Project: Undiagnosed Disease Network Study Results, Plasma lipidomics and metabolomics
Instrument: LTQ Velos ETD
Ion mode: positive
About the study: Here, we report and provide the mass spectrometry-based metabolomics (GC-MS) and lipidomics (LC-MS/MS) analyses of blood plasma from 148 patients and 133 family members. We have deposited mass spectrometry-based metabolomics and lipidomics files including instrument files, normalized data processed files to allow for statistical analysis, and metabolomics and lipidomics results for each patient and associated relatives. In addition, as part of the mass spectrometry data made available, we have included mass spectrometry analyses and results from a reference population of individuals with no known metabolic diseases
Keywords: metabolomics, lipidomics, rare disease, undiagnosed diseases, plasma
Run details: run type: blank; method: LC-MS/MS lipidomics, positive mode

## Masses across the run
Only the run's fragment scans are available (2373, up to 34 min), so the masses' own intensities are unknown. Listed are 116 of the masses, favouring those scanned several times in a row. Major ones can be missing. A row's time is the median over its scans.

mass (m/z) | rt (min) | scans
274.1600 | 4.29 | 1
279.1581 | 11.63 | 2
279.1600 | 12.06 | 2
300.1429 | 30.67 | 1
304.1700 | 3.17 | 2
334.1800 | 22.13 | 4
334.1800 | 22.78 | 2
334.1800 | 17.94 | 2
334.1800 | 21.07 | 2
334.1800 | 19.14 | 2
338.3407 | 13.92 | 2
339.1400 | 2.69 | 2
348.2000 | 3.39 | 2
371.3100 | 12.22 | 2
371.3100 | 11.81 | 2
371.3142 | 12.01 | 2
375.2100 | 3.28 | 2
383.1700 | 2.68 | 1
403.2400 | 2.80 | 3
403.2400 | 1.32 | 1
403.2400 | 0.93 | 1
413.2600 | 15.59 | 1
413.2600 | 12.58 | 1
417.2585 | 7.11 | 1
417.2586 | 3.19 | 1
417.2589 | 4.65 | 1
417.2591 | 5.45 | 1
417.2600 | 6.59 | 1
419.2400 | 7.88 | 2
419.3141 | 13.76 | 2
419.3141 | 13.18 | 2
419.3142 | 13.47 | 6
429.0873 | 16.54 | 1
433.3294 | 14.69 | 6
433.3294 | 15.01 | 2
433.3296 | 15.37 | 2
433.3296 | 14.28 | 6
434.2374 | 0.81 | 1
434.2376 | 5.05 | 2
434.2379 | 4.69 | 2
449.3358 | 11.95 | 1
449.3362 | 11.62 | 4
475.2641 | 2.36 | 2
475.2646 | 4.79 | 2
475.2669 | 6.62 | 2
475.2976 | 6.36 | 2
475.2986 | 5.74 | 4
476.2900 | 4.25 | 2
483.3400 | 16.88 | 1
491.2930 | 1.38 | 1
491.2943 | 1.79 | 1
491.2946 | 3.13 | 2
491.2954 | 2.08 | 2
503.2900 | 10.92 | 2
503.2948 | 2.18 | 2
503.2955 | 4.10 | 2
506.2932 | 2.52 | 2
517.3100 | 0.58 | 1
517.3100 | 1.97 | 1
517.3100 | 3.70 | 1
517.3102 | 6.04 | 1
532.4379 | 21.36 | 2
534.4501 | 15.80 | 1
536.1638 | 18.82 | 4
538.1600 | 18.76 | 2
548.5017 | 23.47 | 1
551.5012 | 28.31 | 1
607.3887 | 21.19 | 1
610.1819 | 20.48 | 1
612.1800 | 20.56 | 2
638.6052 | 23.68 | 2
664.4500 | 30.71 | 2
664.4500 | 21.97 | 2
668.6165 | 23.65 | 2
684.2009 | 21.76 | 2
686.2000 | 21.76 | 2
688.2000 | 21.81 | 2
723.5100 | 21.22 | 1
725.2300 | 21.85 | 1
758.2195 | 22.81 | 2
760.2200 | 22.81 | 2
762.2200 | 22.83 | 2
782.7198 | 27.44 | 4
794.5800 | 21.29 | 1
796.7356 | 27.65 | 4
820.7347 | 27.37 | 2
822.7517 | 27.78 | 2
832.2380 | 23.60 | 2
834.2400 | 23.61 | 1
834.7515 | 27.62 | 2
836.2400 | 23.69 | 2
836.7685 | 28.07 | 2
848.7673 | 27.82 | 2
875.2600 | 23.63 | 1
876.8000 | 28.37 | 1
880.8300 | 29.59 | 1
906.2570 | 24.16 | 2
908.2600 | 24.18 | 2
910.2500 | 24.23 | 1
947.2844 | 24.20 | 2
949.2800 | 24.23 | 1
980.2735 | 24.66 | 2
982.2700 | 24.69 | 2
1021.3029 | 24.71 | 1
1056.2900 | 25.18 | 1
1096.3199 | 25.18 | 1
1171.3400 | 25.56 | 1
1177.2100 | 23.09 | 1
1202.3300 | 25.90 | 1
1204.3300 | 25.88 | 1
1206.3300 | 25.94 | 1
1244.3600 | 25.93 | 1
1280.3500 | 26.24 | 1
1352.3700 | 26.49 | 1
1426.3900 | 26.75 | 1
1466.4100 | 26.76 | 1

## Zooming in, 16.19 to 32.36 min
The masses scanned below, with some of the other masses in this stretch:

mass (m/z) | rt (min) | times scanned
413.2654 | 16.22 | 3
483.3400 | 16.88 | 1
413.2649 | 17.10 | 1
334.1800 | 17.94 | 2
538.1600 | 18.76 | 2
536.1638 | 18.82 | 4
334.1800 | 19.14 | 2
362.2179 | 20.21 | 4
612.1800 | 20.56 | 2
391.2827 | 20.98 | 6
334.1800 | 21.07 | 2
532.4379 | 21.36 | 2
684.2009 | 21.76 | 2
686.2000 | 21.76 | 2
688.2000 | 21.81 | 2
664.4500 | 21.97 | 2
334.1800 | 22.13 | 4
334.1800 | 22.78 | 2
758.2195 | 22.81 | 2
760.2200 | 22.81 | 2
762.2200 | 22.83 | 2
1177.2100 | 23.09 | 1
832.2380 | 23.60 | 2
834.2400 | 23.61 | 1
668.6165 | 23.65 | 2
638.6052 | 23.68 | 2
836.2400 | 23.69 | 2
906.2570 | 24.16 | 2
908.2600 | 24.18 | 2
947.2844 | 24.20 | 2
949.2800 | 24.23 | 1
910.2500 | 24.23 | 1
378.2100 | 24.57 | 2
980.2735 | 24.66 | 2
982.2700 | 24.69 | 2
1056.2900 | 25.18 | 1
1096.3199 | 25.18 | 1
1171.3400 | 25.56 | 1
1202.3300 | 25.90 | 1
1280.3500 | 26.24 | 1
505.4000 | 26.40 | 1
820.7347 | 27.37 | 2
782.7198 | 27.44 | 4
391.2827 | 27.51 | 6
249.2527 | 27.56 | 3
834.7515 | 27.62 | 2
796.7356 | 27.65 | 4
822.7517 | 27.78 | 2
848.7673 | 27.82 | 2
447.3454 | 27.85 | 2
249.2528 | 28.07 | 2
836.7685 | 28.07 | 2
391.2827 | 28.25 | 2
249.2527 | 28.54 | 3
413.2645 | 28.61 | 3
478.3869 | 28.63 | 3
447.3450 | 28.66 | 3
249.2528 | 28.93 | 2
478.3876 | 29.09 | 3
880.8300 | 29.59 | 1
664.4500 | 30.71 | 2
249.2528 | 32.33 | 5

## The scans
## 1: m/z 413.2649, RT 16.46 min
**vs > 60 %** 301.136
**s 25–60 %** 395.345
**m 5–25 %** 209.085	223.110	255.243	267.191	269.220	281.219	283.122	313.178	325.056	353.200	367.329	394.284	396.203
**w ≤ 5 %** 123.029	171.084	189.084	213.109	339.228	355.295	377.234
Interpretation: Tentative composition C24H38NaO4+.

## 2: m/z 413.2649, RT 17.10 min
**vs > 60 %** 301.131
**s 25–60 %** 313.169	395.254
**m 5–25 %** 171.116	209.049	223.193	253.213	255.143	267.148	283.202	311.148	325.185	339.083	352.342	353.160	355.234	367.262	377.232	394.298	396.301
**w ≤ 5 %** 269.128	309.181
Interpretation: Tentative composition C24H38NaO4+. A better scan would help confirm this.

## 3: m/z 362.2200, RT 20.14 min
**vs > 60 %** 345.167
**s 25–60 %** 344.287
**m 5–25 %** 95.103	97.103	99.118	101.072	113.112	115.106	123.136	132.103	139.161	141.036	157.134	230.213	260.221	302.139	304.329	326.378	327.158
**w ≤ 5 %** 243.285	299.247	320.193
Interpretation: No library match. No formula scored well. Fragments with one fitting formula: 157.134 C8H17N2O+, 132.103 C6H14NO2+, 101.072 C4H9N2O+, 99.118 C7H15+.

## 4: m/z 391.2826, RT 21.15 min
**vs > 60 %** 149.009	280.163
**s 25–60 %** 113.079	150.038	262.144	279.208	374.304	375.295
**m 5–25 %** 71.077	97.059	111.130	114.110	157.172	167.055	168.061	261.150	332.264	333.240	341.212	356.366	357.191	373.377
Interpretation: Tentative composition C24H39O4+. Much of the strong signal is not assigned to this ion.

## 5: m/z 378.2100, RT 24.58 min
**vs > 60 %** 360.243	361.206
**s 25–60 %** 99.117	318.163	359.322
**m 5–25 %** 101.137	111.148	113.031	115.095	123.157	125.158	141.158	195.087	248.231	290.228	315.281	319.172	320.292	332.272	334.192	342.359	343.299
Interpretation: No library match. No formula scored well. Fragments with one fitting formula: 99.117 C7H15+.

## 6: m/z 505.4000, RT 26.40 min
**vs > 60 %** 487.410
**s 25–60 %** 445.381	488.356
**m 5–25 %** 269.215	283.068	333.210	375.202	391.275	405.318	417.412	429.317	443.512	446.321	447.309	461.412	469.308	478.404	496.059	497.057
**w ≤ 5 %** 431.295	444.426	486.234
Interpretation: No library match. No formula scored well. Mass differences fit CO2 to 461.412, C2H4O2 to 445.381.

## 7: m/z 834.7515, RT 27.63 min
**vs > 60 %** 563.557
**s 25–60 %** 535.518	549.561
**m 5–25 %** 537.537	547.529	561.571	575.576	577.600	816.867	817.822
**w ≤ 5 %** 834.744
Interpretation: Tentative composition C52H100NO6+. A better scan would help confirm this.

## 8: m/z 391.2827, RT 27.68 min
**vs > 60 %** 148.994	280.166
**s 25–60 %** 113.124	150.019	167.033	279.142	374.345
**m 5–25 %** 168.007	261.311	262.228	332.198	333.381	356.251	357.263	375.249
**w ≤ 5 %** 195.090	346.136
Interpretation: Tentative composition C24H39O4+. Much of the strong signal is not assigned to this ion.

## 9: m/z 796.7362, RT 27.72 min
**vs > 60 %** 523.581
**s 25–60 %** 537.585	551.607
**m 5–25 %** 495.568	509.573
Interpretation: Ion formula C49H98NO6+; adduct and structure open. Class: Glycerolipids. A better scan would help confirm this.
Peak formulas, by exact mass:
m/z 523.581 C36H75O+

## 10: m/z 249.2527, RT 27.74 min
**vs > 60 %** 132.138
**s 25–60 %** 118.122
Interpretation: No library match. No formula scored well. Fragments with one fitting formula: 132.138 C7H18NO+, 118.122 C6H16NO+.

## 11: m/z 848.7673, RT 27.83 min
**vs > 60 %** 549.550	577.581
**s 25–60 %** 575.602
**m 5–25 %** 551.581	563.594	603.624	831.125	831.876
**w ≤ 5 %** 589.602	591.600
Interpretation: Ion formula C53H102NO6+; adduct and structure open. Class: Glycerolipids. A better scan would help confirm this.

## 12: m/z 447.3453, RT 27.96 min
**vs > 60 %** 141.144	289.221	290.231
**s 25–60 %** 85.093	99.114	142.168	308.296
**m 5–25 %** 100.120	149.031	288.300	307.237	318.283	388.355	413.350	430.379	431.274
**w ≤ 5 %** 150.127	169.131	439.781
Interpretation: Tentative composition C28H47O4+. A better scan would help confirm this. Much of the strong signal is not assigned to this ion.

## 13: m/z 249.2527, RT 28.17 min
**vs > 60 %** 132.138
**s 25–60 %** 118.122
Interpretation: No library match. No formula scored well. Fragments with one fitting formula: 132.138 C7H18NO+, 118.122 C6H16NO+.

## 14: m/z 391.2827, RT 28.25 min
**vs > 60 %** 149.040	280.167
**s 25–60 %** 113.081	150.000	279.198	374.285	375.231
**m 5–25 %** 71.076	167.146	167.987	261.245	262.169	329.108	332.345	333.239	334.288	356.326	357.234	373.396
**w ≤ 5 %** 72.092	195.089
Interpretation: Tentative composition C24H39O4+.

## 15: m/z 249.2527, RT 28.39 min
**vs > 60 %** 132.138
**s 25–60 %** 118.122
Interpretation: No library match. No formula scored well. Fragments with one fitting formula: 132.138 C7H18NO+, 118.122 C6H16NO+.

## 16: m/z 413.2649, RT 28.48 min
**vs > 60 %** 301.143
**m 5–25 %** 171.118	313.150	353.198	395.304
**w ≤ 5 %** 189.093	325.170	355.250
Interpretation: Tentative composition C24H38NaO4+. Class: Benzene and substituted derivatives.
Peak formulas, by exact mass:
m/z 301.143 C16H22NaO4+
m/z 171.118 C13H15+

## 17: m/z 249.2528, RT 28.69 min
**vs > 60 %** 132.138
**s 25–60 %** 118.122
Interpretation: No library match. No formula scored well. Fragments with one fitting formula: 132.138 C7H18NO+, 118.122 C6H16NO+.

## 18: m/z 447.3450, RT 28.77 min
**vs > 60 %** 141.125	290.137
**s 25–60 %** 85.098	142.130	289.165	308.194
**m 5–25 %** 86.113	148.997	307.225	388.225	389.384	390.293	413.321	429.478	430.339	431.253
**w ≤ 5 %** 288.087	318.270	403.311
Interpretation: Tentative composition C28H47O4+. Much of the strong signal is not assigned to this ion.

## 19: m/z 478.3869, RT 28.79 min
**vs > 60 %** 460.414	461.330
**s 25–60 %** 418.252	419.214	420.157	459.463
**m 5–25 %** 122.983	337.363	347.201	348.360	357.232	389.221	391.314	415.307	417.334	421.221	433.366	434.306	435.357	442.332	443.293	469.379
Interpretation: Tentative composition C29H52NO4+. A better scan would help confirm this.

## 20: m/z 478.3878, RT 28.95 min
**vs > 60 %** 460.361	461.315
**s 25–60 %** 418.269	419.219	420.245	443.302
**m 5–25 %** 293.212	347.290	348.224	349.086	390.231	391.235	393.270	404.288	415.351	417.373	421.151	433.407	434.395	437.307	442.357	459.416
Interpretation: Tentative composition C29H52NO4+. A better scan would help confirm this.

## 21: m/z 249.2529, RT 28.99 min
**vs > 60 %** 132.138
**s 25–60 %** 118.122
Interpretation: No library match. No formula scored well. Fragments with one fitting formula: 132.138 C7H18NO+, 118.122 C6H16NO+.

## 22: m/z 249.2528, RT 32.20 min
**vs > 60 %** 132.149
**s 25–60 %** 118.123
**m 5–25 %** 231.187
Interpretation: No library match. No formula scored well. Fragments with one fitting formula: 118.123 C6H16NO+.

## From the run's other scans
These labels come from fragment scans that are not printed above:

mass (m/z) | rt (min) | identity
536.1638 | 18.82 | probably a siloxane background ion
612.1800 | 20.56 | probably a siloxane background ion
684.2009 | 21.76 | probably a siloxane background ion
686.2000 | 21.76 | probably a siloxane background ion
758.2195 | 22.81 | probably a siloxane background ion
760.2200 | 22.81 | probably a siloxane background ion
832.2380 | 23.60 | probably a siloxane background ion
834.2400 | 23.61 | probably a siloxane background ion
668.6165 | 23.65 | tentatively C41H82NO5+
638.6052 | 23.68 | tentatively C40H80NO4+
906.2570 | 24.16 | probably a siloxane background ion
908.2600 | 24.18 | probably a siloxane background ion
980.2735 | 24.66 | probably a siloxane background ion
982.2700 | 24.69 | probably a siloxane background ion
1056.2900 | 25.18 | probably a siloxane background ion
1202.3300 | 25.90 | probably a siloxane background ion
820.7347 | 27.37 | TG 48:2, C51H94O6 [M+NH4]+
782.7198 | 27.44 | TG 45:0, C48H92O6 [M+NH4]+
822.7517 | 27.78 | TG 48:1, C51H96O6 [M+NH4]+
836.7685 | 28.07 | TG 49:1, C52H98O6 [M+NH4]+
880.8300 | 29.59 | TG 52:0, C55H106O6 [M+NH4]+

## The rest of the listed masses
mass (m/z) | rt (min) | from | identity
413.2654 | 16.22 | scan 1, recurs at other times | tentatively C24H38NaO4+ (perhaps background, or a peak's tail)
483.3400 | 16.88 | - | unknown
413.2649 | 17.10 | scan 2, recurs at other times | tentatively C24H38NaO4+ (perhaps background, or a peak's tail)
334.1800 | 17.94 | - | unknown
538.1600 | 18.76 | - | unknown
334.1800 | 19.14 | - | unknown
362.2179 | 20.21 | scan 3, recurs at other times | unknown (perhaps background, or a peak's tail)
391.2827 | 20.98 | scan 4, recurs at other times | tentatively C24H39O4+ (the spectrum may be mixed) (perhaps background, or a peak's tail)
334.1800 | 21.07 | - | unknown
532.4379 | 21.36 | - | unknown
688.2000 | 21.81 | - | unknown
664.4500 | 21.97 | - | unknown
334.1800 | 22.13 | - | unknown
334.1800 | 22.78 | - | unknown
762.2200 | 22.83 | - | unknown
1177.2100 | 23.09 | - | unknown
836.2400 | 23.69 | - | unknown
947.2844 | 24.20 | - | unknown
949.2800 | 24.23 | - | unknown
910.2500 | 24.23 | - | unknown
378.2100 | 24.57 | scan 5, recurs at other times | unknown (perhaps background, or a peak's tail)
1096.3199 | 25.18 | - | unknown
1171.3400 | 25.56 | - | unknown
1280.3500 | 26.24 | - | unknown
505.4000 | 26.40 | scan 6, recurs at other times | unknown (perhaps background, or a peak's tail)
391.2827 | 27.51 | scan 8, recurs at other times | tentatively C24H39O4+ (the spectrum may be mixed) (perhaps background, or a peak's tail)
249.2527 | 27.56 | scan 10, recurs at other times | unknown (perhaps background, or a peak's tail)
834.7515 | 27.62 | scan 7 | tentatively C52H100NO6+
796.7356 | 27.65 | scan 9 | probably C49H98NO6+
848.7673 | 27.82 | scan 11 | probably C53H102NO6+
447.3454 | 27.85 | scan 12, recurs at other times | tentatively C28H47O4+ (the spectrum may be mixed) (perhaps background, or a peak's tail)
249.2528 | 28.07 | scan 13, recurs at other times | unknown (perhaps background, or a peak's tail)
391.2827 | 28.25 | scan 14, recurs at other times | tentatively C24H39O4+ (perhaps background, or a peak's tail)
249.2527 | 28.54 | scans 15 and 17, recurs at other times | unknown (perhaps background, or a peak's tail)
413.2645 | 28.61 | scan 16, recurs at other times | tentatively C24H38NaO4+ (perhaps background, or a peak's tail)
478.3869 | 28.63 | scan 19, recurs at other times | tentatively C29H52NO4+ (perhaps background, or a peak's tail)
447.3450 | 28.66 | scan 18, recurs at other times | tentatively C28H47O4+ (the spectrum may be mixed) (perhaps background, or a peak's tail)
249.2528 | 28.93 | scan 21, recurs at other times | unknown (perhaps background, or a peak's tail)
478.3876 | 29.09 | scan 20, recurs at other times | tentatively C29H52NO4+ (perhaps background, or a peak's tail)
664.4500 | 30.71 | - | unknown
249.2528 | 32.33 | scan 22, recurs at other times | unknown (perhaps background, or a peak's tail)